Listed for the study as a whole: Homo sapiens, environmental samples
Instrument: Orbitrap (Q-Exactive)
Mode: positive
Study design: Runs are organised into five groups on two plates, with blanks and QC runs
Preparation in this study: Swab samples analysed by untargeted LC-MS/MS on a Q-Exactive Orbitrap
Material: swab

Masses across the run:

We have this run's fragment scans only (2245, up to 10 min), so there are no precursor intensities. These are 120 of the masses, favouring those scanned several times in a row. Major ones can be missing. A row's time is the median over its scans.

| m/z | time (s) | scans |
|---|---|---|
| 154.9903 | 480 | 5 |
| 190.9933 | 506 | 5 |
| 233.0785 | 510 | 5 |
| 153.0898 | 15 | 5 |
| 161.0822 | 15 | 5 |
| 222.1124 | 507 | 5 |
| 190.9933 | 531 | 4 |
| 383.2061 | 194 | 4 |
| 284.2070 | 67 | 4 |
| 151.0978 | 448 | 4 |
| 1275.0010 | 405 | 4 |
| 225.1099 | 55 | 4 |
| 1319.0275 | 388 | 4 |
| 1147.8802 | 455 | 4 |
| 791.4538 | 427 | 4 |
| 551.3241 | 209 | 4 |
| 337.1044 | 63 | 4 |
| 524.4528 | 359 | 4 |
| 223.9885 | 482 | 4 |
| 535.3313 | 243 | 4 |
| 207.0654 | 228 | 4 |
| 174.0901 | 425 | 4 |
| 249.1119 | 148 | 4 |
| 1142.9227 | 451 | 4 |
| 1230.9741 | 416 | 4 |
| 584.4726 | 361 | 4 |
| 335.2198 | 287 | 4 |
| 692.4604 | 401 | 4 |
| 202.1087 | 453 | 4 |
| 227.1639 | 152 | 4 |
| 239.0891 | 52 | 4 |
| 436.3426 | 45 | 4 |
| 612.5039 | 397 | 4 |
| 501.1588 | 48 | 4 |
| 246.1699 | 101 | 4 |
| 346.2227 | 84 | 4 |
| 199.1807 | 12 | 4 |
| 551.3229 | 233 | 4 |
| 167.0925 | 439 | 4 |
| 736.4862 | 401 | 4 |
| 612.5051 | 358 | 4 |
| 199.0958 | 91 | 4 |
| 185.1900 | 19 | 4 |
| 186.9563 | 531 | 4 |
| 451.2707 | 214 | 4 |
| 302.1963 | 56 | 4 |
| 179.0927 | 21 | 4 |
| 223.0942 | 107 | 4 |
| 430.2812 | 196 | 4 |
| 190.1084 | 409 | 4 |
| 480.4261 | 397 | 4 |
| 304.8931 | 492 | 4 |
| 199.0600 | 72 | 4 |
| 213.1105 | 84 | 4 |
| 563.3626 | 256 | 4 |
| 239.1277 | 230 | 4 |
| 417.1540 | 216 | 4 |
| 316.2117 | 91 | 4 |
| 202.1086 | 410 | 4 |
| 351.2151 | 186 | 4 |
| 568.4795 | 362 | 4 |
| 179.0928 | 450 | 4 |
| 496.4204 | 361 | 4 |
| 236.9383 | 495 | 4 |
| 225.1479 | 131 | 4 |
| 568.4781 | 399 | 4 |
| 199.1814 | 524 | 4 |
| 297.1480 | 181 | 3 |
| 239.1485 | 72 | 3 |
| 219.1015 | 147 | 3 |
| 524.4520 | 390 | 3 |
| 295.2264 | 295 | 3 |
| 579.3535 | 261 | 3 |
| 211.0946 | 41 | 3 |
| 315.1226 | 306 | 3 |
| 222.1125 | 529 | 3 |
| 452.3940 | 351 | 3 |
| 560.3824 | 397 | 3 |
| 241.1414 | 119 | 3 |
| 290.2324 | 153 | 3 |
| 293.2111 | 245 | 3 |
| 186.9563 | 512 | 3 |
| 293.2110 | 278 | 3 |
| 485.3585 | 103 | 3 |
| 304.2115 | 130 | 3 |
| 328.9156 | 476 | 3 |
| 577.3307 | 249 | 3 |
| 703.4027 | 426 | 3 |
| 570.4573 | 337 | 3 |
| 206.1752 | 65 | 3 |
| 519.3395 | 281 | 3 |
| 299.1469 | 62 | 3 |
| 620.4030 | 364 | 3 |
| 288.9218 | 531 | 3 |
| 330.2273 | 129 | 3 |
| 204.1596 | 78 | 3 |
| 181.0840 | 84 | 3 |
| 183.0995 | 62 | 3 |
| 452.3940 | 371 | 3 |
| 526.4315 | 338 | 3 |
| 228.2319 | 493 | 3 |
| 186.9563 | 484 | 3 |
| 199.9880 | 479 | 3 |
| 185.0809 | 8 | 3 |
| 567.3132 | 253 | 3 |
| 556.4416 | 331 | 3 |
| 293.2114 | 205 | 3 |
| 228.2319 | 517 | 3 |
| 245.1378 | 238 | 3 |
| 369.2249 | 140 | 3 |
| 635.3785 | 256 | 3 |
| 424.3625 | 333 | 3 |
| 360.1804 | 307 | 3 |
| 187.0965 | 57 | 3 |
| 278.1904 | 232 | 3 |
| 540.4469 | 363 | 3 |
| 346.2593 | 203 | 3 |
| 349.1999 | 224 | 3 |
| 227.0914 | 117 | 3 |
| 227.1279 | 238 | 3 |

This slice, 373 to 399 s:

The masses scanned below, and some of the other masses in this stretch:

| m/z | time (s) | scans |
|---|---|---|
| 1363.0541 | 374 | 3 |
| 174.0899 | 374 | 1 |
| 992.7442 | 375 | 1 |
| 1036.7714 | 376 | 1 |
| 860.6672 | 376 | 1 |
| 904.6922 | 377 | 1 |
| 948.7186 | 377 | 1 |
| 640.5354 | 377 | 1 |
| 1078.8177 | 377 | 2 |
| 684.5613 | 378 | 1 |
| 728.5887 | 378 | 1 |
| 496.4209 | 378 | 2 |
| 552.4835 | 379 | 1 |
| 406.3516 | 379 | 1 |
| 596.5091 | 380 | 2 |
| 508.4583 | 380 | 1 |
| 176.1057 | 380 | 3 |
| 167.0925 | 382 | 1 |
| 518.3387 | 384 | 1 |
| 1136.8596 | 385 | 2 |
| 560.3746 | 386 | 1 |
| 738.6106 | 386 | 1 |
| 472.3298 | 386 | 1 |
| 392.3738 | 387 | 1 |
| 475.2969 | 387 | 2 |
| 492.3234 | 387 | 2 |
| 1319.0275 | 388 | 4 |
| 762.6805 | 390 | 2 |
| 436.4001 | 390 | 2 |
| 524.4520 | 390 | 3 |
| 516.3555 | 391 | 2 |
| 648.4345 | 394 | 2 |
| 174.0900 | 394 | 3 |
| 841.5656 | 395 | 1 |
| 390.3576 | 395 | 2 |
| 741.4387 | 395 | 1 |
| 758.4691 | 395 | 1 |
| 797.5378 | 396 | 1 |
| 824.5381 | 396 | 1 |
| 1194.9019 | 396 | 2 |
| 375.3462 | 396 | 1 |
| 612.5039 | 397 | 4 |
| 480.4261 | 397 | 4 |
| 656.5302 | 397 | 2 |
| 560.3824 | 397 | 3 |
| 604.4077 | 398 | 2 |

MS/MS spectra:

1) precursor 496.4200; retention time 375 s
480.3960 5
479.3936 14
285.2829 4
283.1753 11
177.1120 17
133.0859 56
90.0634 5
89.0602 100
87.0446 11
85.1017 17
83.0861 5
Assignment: [M+NH4]+ of C26H54O7; a weak lead is 3,6,9,12,15,18-Hexaoxadotriacontan-1-ol, CCCCCCCCCCCCCCOCCOCCOCCOCCOCCOCCO or something close to it. Class: Organooxygen compounds.
Assigned peaks:
m/z 83.0861 C6H11+
m/z 85.1017 C6H13+
m/z 87.0446 C4H7O2+
m/z 283.1753 C12H27O7+
m/z 479.3936 C26H55O7+ loss of NH3

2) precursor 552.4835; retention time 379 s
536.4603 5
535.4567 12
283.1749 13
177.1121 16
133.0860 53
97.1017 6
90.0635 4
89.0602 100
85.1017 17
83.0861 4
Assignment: Likely CCCCCCCCCCCCCCCCCCOCCOCCOCCOCCOCCOCCO or a close isomer (C30H62O7, [M+NH4]+). Class: Organooxygen compounds.
Assigned peaks:
m/z 83.0861 C6H11+
m/z 85.1017 C6H13+
m/z 97.1017 C7H13+
m/z 283.1749 C12H27O7+
m/z 535.4567 C30H63O7+ loss of NH3

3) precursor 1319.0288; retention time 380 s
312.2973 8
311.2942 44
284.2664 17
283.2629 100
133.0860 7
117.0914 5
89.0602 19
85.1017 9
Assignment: Likely formula C35H70O10 ([2M+NH4]+, ion C70H144NO20+). This ion alone may not settle the call.
Assigned peaks:
m/z 85.1017 C6H13+
m/z 117.0914 C6H13O2+
m/z 283.2629 C18H35O2+
m/z 311.2942 C20H39O2+

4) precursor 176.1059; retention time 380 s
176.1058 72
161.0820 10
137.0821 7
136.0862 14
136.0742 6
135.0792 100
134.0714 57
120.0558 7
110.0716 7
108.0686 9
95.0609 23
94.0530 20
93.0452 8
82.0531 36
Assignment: By mass alone: 137.0821 C6H9N4+, 134.0714 C7H8N3+, 120.0558 C6H6N3+, 110.0716 C5H8N3+.

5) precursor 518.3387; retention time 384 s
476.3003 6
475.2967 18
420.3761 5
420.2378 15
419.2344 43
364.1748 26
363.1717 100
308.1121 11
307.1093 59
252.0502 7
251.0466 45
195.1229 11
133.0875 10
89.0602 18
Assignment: Best ion formula, uncertain: C30H49NO4P+.
Assigned peaks:
m/z 251.0466 C12H12O4P+
m/z 307.1093 C16H20O4P+
m/z 363.1717 C20H28O4P+
m/z 419.2344 C24H36O4P+ loss of C6H13N
m/z 475.2967 C28H44O4P+ loss of C2H5N

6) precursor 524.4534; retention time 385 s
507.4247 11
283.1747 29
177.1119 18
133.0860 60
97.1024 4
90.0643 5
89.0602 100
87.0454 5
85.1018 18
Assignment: [M+NH4]+ of C28H58O7; a weak lead is CCCCCCCCCCCCCCCCOCCOCCOCCOCCOCCOCCO or something close to it. Class: Organooxygen compounds.
Assigned peaks:
m/z 85.1018 C6H13+
m/z 283.1747 C12H27O7+
m/z 507.4247 C28H59O7+ loss of NH3

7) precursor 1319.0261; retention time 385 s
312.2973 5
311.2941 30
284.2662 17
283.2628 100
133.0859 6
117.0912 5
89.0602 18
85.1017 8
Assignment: By mass alone: 133.0859 C6H13O3+, 89.0602 C4H9O2+, 85.1017 C6H13+. Commonly read as 89.0602 (polyethylene glycol unit), though other structures fit.

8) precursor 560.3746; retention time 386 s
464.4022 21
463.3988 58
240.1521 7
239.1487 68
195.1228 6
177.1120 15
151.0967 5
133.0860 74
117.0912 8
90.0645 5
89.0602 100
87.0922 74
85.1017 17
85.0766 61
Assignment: By mass alone: 133.0860 C6H13O3+, 117.0912 C6H13O2+, 89.0602 C4H9O2+, 87.0922 C4H11N2+, 85.1017 C6H13+, 85.0766 C4H9N2+. Commonly read as 133.0860 (polyethylene glycol unit), 89.0602 (polyethylene glycol unit), though other structures fit.

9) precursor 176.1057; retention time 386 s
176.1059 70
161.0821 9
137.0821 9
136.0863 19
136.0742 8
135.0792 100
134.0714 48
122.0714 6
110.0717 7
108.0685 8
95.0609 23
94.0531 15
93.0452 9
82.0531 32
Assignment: By mass alone: 134.0714 C7H8N3+, 122.0714 C6H8N3+, 110.0717 C5H8N3+.

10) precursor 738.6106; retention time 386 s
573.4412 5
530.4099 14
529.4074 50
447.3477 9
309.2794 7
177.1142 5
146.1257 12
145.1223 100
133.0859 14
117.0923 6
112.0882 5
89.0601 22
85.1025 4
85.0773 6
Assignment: By mass alone: 133.0859 C6H13O3+, 89.0601 C4H9O2+. Commonly read as 89.0601 (polyethylene glycol unit), though other structures fit.

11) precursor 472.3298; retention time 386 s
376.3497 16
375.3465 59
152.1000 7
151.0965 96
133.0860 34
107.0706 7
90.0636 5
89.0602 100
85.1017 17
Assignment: [M+NH4]+ of C22H46O7S; a weak lead is 2-[2-(2-hexadecoxyethoxy)ethoxy]ethyl hydrogen sulfate, CCCCCCCCCCCCCCCCOCCOCCOCCOS(=O)(=O)O or something close to it. Class: Organic sulfuric acids and derivatives.
Assigned peaks:
m/z 85.1017 C6H13+
m/z 89.0602 C4H9O2+
m/z 107.0706 C4H11O3+
m/z 133.0860 C6H13O3+
m/z 151.0965 C6H15O4+
m/z 375.3465 C22H47O4+ loss of H3NO3S

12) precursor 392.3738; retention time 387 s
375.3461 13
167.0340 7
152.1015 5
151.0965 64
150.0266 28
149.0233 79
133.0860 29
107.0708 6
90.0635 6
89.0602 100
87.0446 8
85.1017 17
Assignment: Best ion formula, uncertain: C22H50NO4+.
Possible structures for C22H46O4 [M+NH4]+ (probability):
2-[2-(2-hexadecoxyethoxy)ethoxy]ethanol, CCCCCCCCCCCCCCCCOCCOCCOCCO: 0.41
not listed: 0.59
Assigned peaks:
m/z 85.1017 C6H13+
m/z 87.0446 C4H7O2+
m/z 107.0708 C4H11O3+
m/z 151.0965 C6H15O4+
m/z 375.3461 C22H47O4+ loss of NH3

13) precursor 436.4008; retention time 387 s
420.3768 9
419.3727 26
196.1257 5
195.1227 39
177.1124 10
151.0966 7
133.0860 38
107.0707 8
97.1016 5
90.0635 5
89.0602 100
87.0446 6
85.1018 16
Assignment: Likely formula C24H50O5 ([M+NH4]+, ion C24H54NO5+).
Possible structures for C24H50O5 [M+NH4]+ (probability):
2-[2-[2-(2-hexadecoxyethoxy)ethoxy]ethoxy]ethanol, CCCCCCCCCCCCCCCCOCCOCCOCCOCCO: 0.50
not listed: 0.50
Assigned peaks:
m/z 85.1018 C6H13+
m/z 87.0446 C4H7O2+
m/z 97.1016 C7H13+
m/z 107.0707 C4H11O3+
m/z 151.0966 C6H15O4+
m/z 195.1227 C8H19O5+
m/z 419.3727 C24H51O5+ loss of NH3

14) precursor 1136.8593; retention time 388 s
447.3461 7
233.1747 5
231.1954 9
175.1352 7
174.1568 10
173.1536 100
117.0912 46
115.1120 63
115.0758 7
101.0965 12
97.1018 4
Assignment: By mass alone: 117.0912 C6H13O2+, 115.1120 C7H15O+, 115.0758 C6H11O2+, 101.0965 C6H13O+.

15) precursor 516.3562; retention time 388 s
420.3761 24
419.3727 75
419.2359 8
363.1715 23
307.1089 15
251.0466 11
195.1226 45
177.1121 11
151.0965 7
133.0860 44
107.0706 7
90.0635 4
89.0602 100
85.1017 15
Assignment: [M+NH4]+ of C24H50O8S; a weak lead is CCCCCCCCCCCCCCCCOCCOCCOCCOCCOS(=O)(=O)O or something close to it. Class: Organic sulfuric acids and derivatives.
Assigned peaks:
m/z 85.1017 C6H13+
m/z 89.0602 C4H9O2+
m/z 107.0706 C4H11O3+
m/z 133.0860 C6H13O3+
m/z 151.0965 C6H15O4+
m/z 177.1121 C8H17O4+
m/z 195.1226 C8H19O5+
m/z 419.3727 C24H51O5+ loss of H3NO3S

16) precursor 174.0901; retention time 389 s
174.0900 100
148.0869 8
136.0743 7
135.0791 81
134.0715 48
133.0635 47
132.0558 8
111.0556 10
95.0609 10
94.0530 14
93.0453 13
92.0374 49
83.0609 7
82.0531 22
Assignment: By mass alone: 134.0715 C7H8N3+, 132.0558 C7H6N3+.

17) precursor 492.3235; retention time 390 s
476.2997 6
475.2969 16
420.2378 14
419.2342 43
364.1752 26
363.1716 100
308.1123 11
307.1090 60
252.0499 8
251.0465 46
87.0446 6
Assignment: [M+NH4]+ of C28H43O4P; best candidate, uncertain: bis(2,4-ditert-butylphenyl) hydrogen phosphate, CC(C)(C)c1ccc(OP(=O)(O)Oc2ccc(C(C)(C)C)cc2C(C)(C)C)c(C(C)(C)C)c1. Class: Organic phosphoric acids and derivatives.
Possible structures for C28H43O4P [M+NH4]+ (probability):
bis(2,4-ditert-butylphenyl) hydrogen phosphate, CC(C)(C)c1ccc(OP(=O)(O)Oc2ccc(C(C)(C)C)cc2C(C)(C)C)c(C(C)(C)C)c1: 0.64
bis(2,6-ditert-butylphenyl) hydrogen phosphate, CC(C)(C)c1cccc(C(C)(C)C)c1OP(=O)(O)Oc1c(C(C)(C)C)cccc1C(C)(C)C: 0.04
bis(3,5-ditert-butylphenyl) hydrogen phosphate, CC(C)(C)c1cc(OP(=O)(O)Oc2cc(C(C)(C)C)cc(C(C)(C)C)c2)cc(C(C)(C)C)c1: 0.03
not listed: 0.29
Assigned peaks:
m/z 251.0465 C12H12O4P+
m/z 307.1090 C16H20O4P+
m/z 363.1716 C20H28O4P+
m/z 419.2342 C24H36O4P+ loss of C4H11N
m/z 475.2969 C28H44O4P+ loss of NH3

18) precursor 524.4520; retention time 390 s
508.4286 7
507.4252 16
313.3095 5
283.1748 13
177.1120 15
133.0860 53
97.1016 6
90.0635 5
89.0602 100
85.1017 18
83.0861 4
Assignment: [M+NH4]+ of C28H58O7; a weak lead is CCCCCCCCCCCCCCCCOCCOCCOCCOCCOCCOCCO or something close to it. Class: Organooxygen compounds.
Assigned peaks:
m/z 83.0861 C6H11+
m/z 85.1017 C6H13+
m/z 97.1016 C7H13+
m/z 283.1748 C12H27O7+
m/z 507.4252 C28H59O7+ loss of NH3

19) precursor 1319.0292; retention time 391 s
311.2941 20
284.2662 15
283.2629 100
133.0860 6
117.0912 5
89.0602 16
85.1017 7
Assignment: By mass alone: 133.0860 C6H13O3+, 89.0602 C4H9O2+, 85.1017 C6H13+. Commonly read as 89.0602 (polyethylene glycol unit), though other structures fit.

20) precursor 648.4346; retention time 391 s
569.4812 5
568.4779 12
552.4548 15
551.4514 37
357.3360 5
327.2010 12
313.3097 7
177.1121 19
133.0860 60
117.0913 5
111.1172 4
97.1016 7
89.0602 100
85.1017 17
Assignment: [M+NH4]+ of C30H62O11S; a weak lead is CCCCCCCCCCCCCCCCOCCOCCOCCOCCOCCOCCOCCOS(=O)(=O)O or something close to it.
Assigned peaks:
m/z 85.1017 C6H13+
m/z 89.0602 C4H9O2+
m/z 97.1016 C7H13+
m/z 111.1172 C8H15+
m/z 117.0913 C6H13O2+
m/z 133.0860 C6H13O3+
m/z 177.1121 C8H17O4+
m/z 313.3097 C20H41O2+
m/z 327.2010 C14H31O8+
m/z 357.3360 C22H45O3+
m/z 551.4514 C30H63O8+ loss of H3NO3S

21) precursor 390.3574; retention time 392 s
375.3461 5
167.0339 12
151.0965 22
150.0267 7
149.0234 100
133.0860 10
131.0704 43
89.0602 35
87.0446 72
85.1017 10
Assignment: Best ion formula, uncertain: C22H48NO4+.
Assigned peaks:
m/z 85.1017 C6H13+
m/z 87.0446 C4H7O2+
m/z 131.0704 C6H11O3+
m/z 151.0965 C6H15O4+

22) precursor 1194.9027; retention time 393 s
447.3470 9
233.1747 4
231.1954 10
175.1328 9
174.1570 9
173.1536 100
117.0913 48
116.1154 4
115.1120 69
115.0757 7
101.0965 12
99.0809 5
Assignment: By mass alone: 117.0913 C6H13O2+, 115.1120 C7H15O+, 115.0757 C6H11O2+, 101.0965 C6H13O+.

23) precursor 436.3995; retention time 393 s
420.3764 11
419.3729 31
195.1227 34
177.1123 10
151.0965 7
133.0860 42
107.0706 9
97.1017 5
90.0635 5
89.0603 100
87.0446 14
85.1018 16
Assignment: Likely 2-[2-[2-(2-hexadecoxyethoxy)ethoxy]ethoxy]ethanol, CCCCCCCCCCCCCCCCOCCOCCOCCOCCO or a close isomer (C24H50O5, [M+NH4]+). Class: Organooxygen compounds.
Assigned peaks:
m/z 85.1018 C6H13+
m/z 87.0446 C4H7O2+
m/z 97.1017 C7H13+
m/z 107.0706 C4H11O3+
m/z 151.0965 C6H15O4+
m/z 195.1227 C8H19O5+
m/z 419.3729 C24H51O5+ loss of NH3

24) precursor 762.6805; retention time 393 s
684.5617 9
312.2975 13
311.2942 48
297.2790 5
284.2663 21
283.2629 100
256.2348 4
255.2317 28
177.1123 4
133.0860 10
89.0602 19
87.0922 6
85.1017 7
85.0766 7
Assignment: By mass alone: 133.0860 C6H13O3+, 89.0602 C4H9O2+, 87.0922 C4H11N2+, 85.1017 C6H13+, 85.0766 C4H9N2+. Commonly read as 89.0602 (polyethylene glycol unit), though other structures fit.

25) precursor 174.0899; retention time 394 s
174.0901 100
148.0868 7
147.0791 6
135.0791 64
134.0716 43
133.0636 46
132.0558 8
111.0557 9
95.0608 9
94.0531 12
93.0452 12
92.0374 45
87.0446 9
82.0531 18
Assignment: By mass alone: 134.0716 C7H8N3+, 132.0558 C7H6N3+, 95.0608 C5H7N2+.

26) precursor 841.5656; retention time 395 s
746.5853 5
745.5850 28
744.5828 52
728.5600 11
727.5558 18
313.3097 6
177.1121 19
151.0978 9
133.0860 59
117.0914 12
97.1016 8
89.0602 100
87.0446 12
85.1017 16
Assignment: Best ion formula, uncertain: C38H85N2O15S+. This ion alone may not settle the call.
Assigned peaks:
m/z 85.1017 C6H13+
m/z 87.0446 C4H7O2+
m/z 89.0602 C4H9O2+
m/z 97.1016 C7H13+
m/z 117.0914 C6H13O2+
m/z 133.0860 C6H13O3+
m/z 177.1121 C8H17O4+
m/z 313.3097 C20H41O2+

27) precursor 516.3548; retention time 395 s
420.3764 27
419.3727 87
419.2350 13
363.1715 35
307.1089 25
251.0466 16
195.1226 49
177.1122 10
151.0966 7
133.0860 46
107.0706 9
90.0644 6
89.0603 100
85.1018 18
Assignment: [M+NH4]+ of C24H50O8S; a weak lead is CCCCCCCCCCCCCCCCOCCOCCOCCOCCOS(=O)(=O)O or something close to it. Class: Organic sulfuric acids and derivatives.
Assigned peaks:
m/z 85.1018 C6H13+
m/z 89.0603 C4H9O2+
m/z 107.0706 C4H11O3+
m/z 133.0860 C6H13O3+
m/z 151.0966 C6H15O4+
m/z 177.1122 C8H17O4+
m/z 195.1226 C8H19O5+
m/z 419.3727 C24H51O5+ loss of H3NO3S

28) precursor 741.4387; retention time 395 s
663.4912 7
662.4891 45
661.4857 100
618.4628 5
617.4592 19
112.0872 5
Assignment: Best ion formula, uncertain: C34H70NaO13S+. This ion alone may not settle the call.
Assigned peaks:
m/z 617.4592 C32H66NaO9+
m/z 661.4857 C34H70NaO10+ loss of SO3

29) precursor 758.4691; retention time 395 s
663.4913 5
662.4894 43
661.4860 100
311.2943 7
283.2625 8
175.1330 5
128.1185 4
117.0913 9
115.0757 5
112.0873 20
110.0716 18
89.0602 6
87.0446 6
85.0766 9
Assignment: Best ion formula, uncertain: C34H73NNaO13S+. This ion alone may not settle the call.
Assigned peaks:
m/z 87.0446 C4H7O2+
m/z 89.0602 C4H9O2+
m/z 115.0757 C6H11O2+
m/z 117.0913 C6H13O2+
m/z 175.1330 C9H19O3+
m/z 283.2625 C18H35O2+
m/z 311.2943 C20H39O2+
m/z 661.4860 C34H70NaO10+ loss of H3NO3S

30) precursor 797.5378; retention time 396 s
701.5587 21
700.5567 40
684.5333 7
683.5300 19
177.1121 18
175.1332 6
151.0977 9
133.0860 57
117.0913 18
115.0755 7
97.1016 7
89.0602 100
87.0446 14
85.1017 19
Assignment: By mass alone: 133.0860 C6H13O3+, 117.0913 C6H13O2+, 115.0755 C6H11O2+, 97.1016 C7H13+, 89.0602 C4H9O2+, 87.0446 C4H7O2+, 85.1017 C6H13+. Commonly read as 133.0860 (polyethylene glycol unit), 89.0602 (polyethylene glycol unit), though other structures fit.

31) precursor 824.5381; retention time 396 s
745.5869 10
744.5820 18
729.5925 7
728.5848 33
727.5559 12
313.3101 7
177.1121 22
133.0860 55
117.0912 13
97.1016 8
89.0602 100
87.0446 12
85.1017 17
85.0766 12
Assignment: Likely formula C38H78O15S ([M+NH4]+, ion C38H82NO15S+).
Possible structures for C38H78O15S [M+NH4]+ (probability):
CCCCCCCCCCCCCCCCOCCOCCOCCOCCOCCOCCOCCOCCOCCOCCOCCOS(=O)(=O)O (in silico): 0.16
not listed: 0.84
Assigned peaks:
m/z 85.1017 C6H13+
m/z 87.0446 C4H7O2+
m/z 89.0602 C4H9O2+
m/z 97.1016 C7H13+
m/z 117.0912 C6H13O2+
m/z 133.0860 C6H13O3+
m/z 177.1121 C8H17O4+
m/z 313.3101 C20H41O2+
m/z 727.5559 C38H79O12+ loss of H3NO3S

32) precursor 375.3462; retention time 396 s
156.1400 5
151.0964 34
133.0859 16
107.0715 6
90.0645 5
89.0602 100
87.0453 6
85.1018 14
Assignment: [M+H]+ of C22H46O4; a weak lead is 2-[2-(2-hexadecoxyethoxy)ethoxy]ethanol, CCCCCCCCCCCCCCCCOCCOCCOCCO or something close to it. Class: Organooxygen compounds.
Assigned peaks:
m/z 85.1018 C6H13+
m/z 151.0964 C6H15O4+

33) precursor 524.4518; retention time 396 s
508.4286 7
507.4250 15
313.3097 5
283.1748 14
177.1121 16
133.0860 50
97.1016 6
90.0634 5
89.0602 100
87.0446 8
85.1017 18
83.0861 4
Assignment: [M+NH4]+ of C28H58O7; a weak lead is CCCCCCCCCCCCCCCCOCCOCCOCCOCCOCCOCCO or something close to it. Class: Organooxygen compounds.
Assigned peaks:
m/z 83.0861 C6H11+
m/z 85.1017 C6H13+
m/z 87.0446 C4H7O2+
m/z 97.1016 C7H13+
m/z 283.1748 C12H27O7+
m/z 507.4250 C28H59O7+ loss of NH3

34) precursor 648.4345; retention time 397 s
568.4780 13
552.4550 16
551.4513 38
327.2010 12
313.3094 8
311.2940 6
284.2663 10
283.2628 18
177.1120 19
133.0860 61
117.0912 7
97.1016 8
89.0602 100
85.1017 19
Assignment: Likely formula C30H62O11S ([M+NH4]+, ion C30H66NO11S+).
Possible structures for C30H62O11S [M+NH4]+ (probability):
CCCCCCCCCCCCCCCCOCCOCCOCCOCCOCCOCCOCCOS(=O)(=O)O: 0.50
not listed: 0.50
Assigned peaks:
m/z 85.1017 C6H13+
m/z 89.0602 C4H9O2+
m/z 97.1016 C7H13+
m/z 117.0912 C6H13O2+
m/z 133.0860 C6H13O3+
m/z 177.1120 C8H17O4+
m/z 283.2628 C18H35O2+
m/z 311.2940 C20H39O2+
m/z 313.3094 C20H41O2+
m/z 327.2010 C14H31O8+
m/z 551.4513 C30H63O8+ loss of H3NO3S

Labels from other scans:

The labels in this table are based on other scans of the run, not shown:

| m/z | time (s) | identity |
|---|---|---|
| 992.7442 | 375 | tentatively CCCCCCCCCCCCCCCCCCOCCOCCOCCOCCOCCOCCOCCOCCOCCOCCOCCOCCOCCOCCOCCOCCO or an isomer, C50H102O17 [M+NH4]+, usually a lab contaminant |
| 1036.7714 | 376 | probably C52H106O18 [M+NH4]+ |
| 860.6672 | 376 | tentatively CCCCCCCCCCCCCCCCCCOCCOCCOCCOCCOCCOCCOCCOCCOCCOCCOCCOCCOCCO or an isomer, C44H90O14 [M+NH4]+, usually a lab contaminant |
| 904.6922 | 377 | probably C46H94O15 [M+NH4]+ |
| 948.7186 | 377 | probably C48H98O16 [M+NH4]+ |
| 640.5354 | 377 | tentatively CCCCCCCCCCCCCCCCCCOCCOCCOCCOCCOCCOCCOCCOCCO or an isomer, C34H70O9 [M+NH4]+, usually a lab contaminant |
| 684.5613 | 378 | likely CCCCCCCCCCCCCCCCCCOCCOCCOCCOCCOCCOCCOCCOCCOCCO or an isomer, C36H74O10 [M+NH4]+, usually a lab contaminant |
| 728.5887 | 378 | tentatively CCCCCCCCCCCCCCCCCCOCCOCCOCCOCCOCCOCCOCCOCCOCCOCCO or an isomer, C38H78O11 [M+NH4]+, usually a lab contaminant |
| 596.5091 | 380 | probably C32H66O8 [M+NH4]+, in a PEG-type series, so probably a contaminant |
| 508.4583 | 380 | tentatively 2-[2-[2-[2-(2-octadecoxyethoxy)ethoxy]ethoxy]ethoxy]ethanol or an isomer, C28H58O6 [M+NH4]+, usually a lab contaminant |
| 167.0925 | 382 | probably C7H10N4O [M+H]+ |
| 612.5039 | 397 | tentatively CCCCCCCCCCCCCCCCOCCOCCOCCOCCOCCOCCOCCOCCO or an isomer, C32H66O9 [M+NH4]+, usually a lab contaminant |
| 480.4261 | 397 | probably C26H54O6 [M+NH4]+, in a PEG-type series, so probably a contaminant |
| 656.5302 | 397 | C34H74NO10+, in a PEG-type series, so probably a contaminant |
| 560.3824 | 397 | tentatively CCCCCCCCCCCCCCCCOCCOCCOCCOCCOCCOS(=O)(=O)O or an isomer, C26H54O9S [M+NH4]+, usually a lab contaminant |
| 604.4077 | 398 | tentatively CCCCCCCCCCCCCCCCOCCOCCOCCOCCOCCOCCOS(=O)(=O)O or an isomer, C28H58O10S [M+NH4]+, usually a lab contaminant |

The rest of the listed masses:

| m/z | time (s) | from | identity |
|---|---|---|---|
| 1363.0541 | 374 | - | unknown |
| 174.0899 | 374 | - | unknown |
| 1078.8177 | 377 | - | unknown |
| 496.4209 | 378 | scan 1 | tentatively 3,6,9,12,15,18-Hexaoxadotriacontan-1-ol or an isomer, C26H54O7 [M+NH4]+, usually a lab contaminant |
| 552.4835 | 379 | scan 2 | likely CCCCCCCCCCCCCCCCCCOCCOCCOCCOCCOCCOCCO or an isomer, C30H62O7 [M+NH4]+, usually a lab contaminant |
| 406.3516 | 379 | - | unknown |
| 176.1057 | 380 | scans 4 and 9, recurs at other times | unknown (perhaps background, or a peak's tail) |
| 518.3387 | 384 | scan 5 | tentatively C30H49NO4P+ |
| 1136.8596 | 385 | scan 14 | unknown |
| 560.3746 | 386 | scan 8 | unknown |
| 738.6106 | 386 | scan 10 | unknown |
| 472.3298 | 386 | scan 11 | tentatively 2-[2-(2-hexadecoxyethoxy)ethoxy]ethyl hydrogen sulfate or an isomer, C22H46O7S [M+NH4]+, usually a lab contaminant |
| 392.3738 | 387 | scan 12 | tentatively C22H50NO4+, in a PEG-type series, so probably a contaminant |
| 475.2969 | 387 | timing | probably [M+H]+ of the molecule that gives 492.3234 (C28H43O4P), usually a lab contaminant |
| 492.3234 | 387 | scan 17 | tentatively bis(2,4-ditert-butylphenyl) hydrogen phosphate, C28H43O4P [M+NH4]+, usually a lab contaminant |
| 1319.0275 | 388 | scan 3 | probably C35H70O10 [2M+NH4]+ |
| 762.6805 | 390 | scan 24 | unknown |
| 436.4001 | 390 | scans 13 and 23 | likely 2-[2-[2-(2-hexadecoxyethoxy)ethoxy]ethoxy]ethanol or an isomer, C24H50O5 [M+NH4]+, usually a lab contaminant |
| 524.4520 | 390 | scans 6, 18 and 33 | tentatively CCCCCCCCCCCCCCCCOCCOCCOCCOCCOCCOCCO or an isomer, C28H58O7 [M+NH4]+, usually a lab contaminant |
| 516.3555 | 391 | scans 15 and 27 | tentatively CCCCCCCCCCCCCCCCOCCOCCOCCOCCOS(=O)(=O)O or an isomer, C24H50O8S [M+NH4]+, usually a lab contaminant |
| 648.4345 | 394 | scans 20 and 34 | tentatively CCCCCCCCCCCCCCCCOCCOCCOCCOCCOCCOCCOCCOS(=O)(=O)O or an isomer, C30H62O11S [M+NH4]+, usually a lab contaminant |
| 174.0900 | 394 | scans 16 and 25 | unknown |
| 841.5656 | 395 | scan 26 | tentatively C38H85N2O15S+ |
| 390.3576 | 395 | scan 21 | tentatively C22H48NO4+ |
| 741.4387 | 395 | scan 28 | tentatively C34H70NaO13S+ |
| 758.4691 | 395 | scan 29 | tentatively C34H73NNaO13S+ |
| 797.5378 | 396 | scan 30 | unknown |
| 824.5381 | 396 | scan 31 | probably C38H78O15S [M+NH4]+ |
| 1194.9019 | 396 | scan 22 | unknown |
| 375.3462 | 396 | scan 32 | tentatively 2-[2-(2-hexadecoxyethoxy)ethoxy]ethanol or an isomer, C22H46O4 [M+H]+, usually a lab contaminant |

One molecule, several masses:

- At 387 s, 2 masses probably come from one molecule, tentatively bis(2,4-ditert-butylphenyl) hydrogen phosphate (C28H43O4P), usually a lab contaminant: 492.3234 [M+NH4]+ and 475.2969 [M+H]+.